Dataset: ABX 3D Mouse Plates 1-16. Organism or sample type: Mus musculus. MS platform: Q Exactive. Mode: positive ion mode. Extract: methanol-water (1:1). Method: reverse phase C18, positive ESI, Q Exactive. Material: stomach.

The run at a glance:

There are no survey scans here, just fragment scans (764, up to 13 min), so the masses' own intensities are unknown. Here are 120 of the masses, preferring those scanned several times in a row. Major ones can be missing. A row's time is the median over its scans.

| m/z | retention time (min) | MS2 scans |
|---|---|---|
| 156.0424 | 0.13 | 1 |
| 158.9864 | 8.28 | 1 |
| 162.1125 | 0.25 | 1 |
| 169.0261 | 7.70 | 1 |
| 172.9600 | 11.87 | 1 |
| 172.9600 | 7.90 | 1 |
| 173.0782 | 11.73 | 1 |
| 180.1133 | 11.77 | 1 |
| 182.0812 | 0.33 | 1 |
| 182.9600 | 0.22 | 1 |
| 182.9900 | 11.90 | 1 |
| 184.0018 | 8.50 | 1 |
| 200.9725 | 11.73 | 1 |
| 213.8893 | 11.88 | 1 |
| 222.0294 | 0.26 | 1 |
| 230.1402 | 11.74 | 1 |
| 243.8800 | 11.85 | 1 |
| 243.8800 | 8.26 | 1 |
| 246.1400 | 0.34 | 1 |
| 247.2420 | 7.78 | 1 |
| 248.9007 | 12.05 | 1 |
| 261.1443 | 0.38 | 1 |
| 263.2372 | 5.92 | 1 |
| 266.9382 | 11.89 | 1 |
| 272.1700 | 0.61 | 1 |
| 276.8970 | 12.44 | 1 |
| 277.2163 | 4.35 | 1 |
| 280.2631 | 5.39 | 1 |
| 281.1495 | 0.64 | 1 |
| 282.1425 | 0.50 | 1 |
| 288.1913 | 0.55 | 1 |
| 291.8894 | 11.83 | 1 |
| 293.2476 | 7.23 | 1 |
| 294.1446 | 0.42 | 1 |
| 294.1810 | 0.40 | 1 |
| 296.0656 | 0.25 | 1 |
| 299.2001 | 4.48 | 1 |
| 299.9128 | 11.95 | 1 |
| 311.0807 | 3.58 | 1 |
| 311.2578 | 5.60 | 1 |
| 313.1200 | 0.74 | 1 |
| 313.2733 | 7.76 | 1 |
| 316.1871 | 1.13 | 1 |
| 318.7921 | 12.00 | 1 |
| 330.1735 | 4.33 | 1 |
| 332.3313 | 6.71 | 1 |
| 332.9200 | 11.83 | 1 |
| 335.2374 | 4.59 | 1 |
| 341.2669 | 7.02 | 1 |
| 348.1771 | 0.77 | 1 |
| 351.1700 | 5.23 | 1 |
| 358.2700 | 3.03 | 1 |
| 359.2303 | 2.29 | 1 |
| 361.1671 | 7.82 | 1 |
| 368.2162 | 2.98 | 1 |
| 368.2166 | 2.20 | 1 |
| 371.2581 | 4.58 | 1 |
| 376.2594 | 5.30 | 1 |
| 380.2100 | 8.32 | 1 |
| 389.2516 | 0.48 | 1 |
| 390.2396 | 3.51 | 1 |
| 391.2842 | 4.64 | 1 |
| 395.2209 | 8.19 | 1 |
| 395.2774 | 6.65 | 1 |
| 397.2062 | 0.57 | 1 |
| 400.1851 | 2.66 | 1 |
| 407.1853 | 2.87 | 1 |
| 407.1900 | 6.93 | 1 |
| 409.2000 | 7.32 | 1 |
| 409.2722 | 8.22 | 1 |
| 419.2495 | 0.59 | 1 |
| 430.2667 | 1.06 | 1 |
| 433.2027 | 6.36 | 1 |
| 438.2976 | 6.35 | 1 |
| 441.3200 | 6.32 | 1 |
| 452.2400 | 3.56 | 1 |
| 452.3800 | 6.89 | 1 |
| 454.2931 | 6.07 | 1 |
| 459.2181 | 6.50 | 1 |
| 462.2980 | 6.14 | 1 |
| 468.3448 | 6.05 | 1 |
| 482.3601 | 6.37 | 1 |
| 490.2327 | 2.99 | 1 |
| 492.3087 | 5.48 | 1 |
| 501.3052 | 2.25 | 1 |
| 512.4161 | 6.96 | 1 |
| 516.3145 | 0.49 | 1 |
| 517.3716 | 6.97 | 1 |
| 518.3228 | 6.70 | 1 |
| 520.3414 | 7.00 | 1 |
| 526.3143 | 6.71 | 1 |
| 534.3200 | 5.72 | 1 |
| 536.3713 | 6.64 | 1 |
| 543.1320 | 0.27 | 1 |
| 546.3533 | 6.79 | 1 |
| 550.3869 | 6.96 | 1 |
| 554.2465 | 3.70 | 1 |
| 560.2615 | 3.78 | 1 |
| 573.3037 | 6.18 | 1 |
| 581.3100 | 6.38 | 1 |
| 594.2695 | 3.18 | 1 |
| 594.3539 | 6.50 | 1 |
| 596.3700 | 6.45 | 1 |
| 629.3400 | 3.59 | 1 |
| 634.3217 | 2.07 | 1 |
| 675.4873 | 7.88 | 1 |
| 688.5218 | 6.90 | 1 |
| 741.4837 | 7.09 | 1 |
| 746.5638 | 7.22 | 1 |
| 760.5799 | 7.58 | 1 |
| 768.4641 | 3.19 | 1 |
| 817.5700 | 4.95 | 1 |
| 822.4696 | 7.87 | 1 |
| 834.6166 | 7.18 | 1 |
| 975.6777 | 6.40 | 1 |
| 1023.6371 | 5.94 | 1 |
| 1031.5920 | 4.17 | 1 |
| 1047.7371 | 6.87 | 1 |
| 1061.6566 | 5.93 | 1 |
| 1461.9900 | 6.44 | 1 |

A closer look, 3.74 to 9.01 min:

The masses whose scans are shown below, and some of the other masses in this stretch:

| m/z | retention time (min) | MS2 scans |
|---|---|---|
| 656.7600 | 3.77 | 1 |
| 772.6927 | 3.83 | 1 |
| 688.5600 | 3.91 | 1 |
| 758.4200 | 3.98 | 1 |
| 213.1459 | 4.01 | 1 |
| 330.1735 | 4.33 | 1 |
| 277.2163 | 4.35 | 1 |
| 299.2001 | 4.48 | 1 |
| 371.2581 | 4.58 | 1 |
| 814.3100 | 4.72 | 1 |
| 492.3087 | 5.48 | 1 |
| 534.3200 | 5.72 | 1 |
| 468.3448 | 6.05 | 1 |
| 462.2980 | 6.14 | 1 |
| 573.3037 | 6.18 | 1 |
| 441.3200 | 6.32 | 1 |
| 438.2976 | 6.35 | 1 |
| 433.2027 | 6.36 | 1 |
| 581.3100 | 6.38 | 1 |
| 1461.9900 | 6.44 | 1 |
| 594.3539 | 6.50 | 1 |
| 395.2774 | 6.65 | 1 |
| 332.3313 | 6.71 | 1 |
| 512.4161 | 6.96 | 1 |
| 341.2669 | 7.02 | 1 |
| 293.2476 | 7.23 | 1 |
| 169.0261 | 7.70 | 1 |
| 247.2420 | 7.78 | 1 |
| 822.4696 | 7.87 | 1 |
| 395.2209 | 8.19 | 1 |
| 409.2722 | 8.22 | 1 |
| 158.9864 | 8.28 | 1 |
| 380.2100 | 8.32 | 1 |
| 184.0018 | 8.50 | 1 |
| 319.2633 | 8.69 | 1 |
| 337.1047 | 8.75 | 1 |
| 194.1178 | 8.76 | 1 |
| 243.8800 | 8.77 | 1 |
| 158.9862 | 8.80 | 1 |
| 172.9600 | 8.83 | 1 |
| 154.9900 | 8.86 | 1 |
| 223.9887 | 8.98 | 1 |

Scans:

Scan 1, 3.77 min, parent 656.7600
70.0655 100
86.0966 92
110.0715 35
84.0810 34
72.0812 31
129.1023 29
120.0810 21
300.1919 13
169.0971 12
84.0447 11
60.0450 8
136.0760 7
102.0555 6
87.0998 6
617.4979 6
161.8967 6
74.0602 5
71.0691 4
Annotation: Low-mass fragments fit 136.0760 C8H10NO+, 129.1023 C6H13N2O+, 120.0810 C8H10N+, 110.0715 C5H8N3+, 102.0555 C4H8NO2+, 86.0966 C5H12N+, 84.0810 C5H10N+, 84.0447 C4H6NO+, 74.0602 C3H8NO+, 72.0812 C4H10N+, 70.0655 C4H8N+, 60.0450 C2H6NO+. Possible markers: 120.0810 (phenylalanine immonium), 110.0715 (histidine immonium), 86.0966 (leucine or isoleucine immonium). No confident formula. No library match.

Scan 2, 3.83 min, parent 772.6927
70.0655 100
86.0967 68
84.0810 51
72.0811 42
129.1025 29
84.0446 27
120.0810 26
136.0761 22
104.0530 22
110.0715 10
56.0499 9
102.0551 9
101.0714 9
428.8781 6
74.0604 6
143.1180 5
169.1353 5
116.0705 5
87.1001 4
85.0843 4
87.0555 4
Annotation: Low-mass fragments fit 143.1180 C7H15N2O+, 136.0761 C8H10NO+, 129.1025 C6H13N2O+, 120.0810 C8H10N+, 110.0715 C5H8N3+, 102.0551 C4H8NO2+, 101.0714 C4H9N2O+, 86.0967 C5H12N+, 84.0810 C5H10N+, 84.0446 C4H6NO+, 74.0604 C3H8NO+, 72.0811 C4H10N+, 70.0655 C4H8N+, 56.0499 C3H6N+. Possible markers: 136.0761 (tyrosine immonium), 120.0810 (phenylalanine immonium), 86.0967 (leucine or isoleucine immonium). No confident formula. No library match.

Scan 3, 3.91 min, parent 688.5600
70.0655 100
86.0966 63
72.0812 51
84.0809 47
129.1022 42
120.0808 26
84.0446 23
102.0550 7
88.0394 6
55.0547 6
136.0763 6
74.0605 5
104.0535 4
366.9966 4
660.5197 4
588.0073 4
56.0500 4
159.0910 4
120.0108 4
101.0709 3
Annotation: Low-mass fragments fit 136.0763 C8H10NO+, 120.0808 C8H10N+, 102.0550 C4H8NO2+, 88.0394 C3H6NO2+, 86.0966 C5H12N+, 84.0809 C5H10N+, 84.0446 C4H6NO+, 72.0812 C4H10N+, 70.0655 C4H8N+, 55.0547 C4H7+. Possible markers: 120.0808 (phenylalanine immonium), 86.0966 (leucine or isoleucine immonium), 84.0809 (lysine or pipecolate immonium). No confident formula. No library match.

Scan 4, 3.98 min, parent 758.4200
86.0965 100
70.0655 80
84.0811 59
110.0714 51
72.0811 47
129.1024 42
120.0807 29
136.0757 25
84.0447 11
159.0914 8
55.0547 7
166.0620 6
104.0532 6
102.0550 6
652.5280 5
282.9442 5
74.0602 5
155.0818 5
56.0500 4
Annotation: Low-mass fragments fit 159.0914 C10H11N2+, 129.1024 C6H13N2O+, 120.0807 C8H10N+, 110.0714 C5H8N3+, 102.0550 C4H8NO2+, 86.0965 C5H12N+, 84.0811 C5H10N+, 84.0447 C4H6NO+, 74.0602 C3H8NO+, 72.0811 C4H10N+, 70.0655 C4H8N+, 55.0547 C4H7+. Possible markers: 120.0807 (phenylalanine immonium), 110.0714 (histidine immonium), 86.0965 (leucine or isoleucine immonium). No confident formula. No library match.

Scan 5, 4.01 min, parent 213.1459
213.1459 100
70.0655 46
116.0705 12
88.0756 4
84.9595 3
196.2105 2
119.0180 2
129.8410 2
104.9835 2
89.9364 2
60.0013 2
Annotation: No confident formula. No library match.

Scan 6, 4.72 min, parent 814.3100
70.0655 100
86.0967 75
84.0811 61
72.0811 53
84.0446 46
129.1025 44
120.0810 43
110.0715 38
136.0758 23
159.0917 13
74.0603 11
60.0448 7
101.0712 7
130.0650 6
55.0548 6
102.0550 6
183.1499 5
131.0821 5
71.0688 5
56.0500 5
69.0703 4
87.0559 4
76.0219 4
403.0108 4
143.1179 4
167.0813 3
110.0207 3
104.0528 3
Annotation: Low-mass fragments fit 159.0917 C10H11N2+, 136.0758 C8H10NO+, 131.0821 C5H11N2O2+, 130.0650 C9H8N+, 129.1025 C6H13N2O+, 120.0810 C8H10N+, 110.0715 C5H8N3+, 102.0550 C4H8NO2+, 101.0712 C4H9N2O+, 86.0967 C5H12N+, 84.0811 C5H10N+, 84.0446 C4H6NO+, 74.0603 C3H8NO+, 72.0811 C4H10N+, 70.0655 C4H8N+, 60.0448 C2H6NO+, 55.0548 C4H7+. Possible markers: 136.0758 (tyrosine immonium), 120.0810 (phenylalanine immonium), 110.0715 (histidine immonium). No confident formula. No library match.

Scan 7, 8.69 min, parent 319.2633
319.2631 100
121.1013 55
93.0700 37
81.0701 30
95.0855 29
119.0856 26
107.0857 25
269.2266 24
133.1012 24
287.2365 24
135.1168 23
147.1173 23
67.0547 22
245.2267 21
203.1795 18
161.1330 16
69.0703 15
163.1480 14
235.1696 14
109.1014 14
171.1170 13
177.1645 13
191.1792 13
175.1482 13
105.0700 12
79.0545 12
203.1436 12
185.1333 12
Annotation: Tentatively the lipid FA 20:3;O methyl ester (C21H36O3, [M+H-H2O]+).
Assigned peaks: 67.0547 C5H7+; 69.0703 C5H9+; 79.0545 C6H7+; 81.0701 C6H9+; 93.0700 C7H9+; 95.0855 C7H11+; 105.0700 C8H9+; 107.0857 C8H11+; 109.1014 C8H13+; 119.0856 C9H11+; 121.1013 C9H13+; 133.1012 C10H13+; 135.1168 C10H15+; 147.1173 C11H15+; 161.1330 C12H17+; 163.1480 C12H19+; 171.1170 C13H15+; 175.1482 C13H19+; 177.1645 C13H21+; 191.1792 C14H23+; 203.1436 C14H19O+; 203.1795 C15H23+; 235.1696 C15H23O2+; 245.2267 C18H29+; 269.2266 C20H29+; 287.2365 C20H31O+; 319.2631 C21H35O2+ precursor

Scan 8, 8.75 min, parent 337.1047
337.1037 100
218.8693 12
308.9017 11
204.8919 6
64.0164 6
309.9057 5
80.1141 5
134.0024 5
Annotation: Best ion formula, uncertain: C18H18NaO5+. This scan alone may not settle the call.

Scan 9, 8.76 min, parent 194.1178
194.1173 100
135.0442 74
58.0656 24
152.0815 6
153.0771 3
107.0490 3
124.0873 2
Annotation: [M]+ of C11H16NO2; best candidate, uncertain: (4-carboxyphenyl)methyl-trimethylazanium, C[N+](C)(C)Cc1ccc(C(=O)O)cc1.
Candidates for C11H16NO2 [M]+, with the chance of each: 0.57 (4-carboxyphenyl)methyl-trimethylazanium, C[N+](C)(C)Cc1ccc(C(=O)O)cc1; 0.06 (3-carboxyphenyl)methyl-trimethylazanium, C[N+](C)(C)Cc1cccc(C(=O)O)c1; 0.37 something else
Assigned peaks: 58.0656 C3H8N+; 135.0442 C8H7O2+; 194.1173 C11H16NO2+ precursor

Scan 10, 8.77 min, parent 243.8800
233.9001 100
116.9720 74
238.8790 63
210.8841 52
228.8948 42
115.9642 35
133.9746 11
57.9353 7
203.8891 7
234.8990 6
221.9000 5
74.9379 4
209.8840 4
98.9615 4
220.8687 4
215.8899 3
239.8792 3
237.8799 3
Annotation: Likely inorganic or metal-containing ion.

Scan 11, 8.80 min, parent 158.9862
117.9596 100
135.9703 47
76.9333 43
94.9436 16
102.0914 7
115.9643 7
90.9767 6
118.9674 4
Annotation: Likely inorganic or metal-containing ion.

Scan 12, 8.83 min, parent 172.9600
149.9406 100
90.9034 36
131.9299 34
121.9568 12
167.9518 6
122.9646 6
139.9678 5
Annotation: Likely inorganic or metal-containing ion.

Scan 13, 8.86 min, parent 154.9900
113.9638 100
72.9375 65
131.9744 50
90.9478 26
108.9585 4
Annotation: Likely inorganic or metal-containing ion.

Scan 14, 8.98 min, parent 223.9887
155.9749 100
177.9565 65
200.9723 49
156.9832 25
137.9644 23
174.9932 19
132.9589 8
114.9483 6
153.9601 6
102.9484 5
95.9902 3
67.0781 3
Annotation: Likely inorganic or metal-containing ion.

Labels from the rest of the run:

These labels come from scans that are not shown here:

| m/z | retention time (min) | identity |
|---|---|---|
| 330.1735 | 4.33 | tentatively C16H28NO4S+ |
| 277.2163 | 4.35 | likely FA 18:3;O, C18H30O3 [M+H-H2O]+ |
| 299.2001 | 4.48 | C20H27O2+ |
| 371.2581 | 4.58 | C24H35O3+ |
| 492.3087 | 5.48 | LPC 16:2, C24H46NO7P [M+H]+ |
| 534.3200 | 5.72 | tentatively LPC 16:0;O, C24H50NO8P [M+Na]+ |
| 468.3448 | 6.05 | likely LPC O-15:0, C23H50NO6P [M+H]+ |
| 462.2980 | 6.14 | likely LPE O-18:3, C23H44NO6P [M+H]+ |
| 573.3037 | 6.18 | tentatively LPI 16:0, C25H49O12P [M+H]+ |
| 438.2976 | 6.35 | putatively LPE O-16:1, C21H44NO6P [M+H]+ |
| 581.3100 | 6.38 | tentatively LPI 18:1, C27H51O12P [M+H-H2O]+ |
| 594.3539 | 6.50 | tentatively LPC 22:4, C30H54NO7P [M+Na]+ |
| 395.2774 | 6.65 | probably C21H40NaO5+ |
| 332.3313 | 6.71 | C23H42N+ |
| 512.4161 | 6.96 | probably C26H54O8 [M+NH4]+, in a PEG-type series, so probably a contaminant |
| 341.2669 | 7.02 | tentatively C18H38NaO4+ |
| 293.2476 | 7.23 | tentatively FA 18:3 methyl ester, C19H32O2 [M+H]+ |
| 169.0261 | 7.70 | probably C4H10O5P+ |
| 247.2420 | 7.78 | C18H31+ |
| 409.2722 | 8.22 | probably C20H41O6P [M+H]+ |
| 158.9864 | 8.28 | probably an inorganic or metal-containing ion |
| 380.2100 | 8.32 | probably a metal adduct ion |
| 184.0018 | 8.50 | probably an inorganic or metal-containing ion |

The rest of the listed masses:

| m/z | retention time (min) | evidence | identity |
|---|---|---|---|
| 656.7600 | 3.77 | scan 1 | unknown |
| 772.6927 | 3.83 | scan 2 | unknown |
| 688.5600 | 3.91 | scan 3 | unknown |
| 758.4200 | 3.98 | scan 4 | unknown |
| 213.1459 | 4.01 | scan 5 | unknown |
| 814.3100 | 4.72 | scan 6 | unknown |
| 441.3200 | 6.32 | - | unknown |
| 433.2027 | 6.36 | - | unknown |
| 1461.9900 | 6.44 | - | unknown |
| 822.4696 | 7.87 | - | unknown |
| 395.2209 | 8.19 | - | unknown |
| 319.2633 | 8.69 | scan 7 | tentatively FA 20:3;O methyl ester, C21H36O3 [M+H-H2O]+ |
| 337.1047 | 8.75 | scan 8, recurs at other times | tentatively C18H18NaO5+ (perhaps background, or a peak's tail) |
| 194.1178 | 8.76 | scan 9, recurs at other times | tentatively (4-carboxyphenyl)methyl-trimethylazanium, C11H16NO2 [M]+, usually a lab contaminant (perhaps background, or a peak's tail) |
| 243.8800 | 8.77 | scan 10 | probably an inorganic or metal-containing ion |
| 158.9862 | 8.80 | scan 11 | probably an inorganic or metal-containing ion |
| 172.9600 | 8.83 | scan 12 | probably an inorganic or metal-containing ion |
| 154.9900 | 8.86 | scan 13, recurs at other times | probably an inorganic or metal-containing ion (perhaps background, or a peak's tail) |
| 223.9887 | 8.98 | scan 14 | probably an inorganic or metal-containing ion |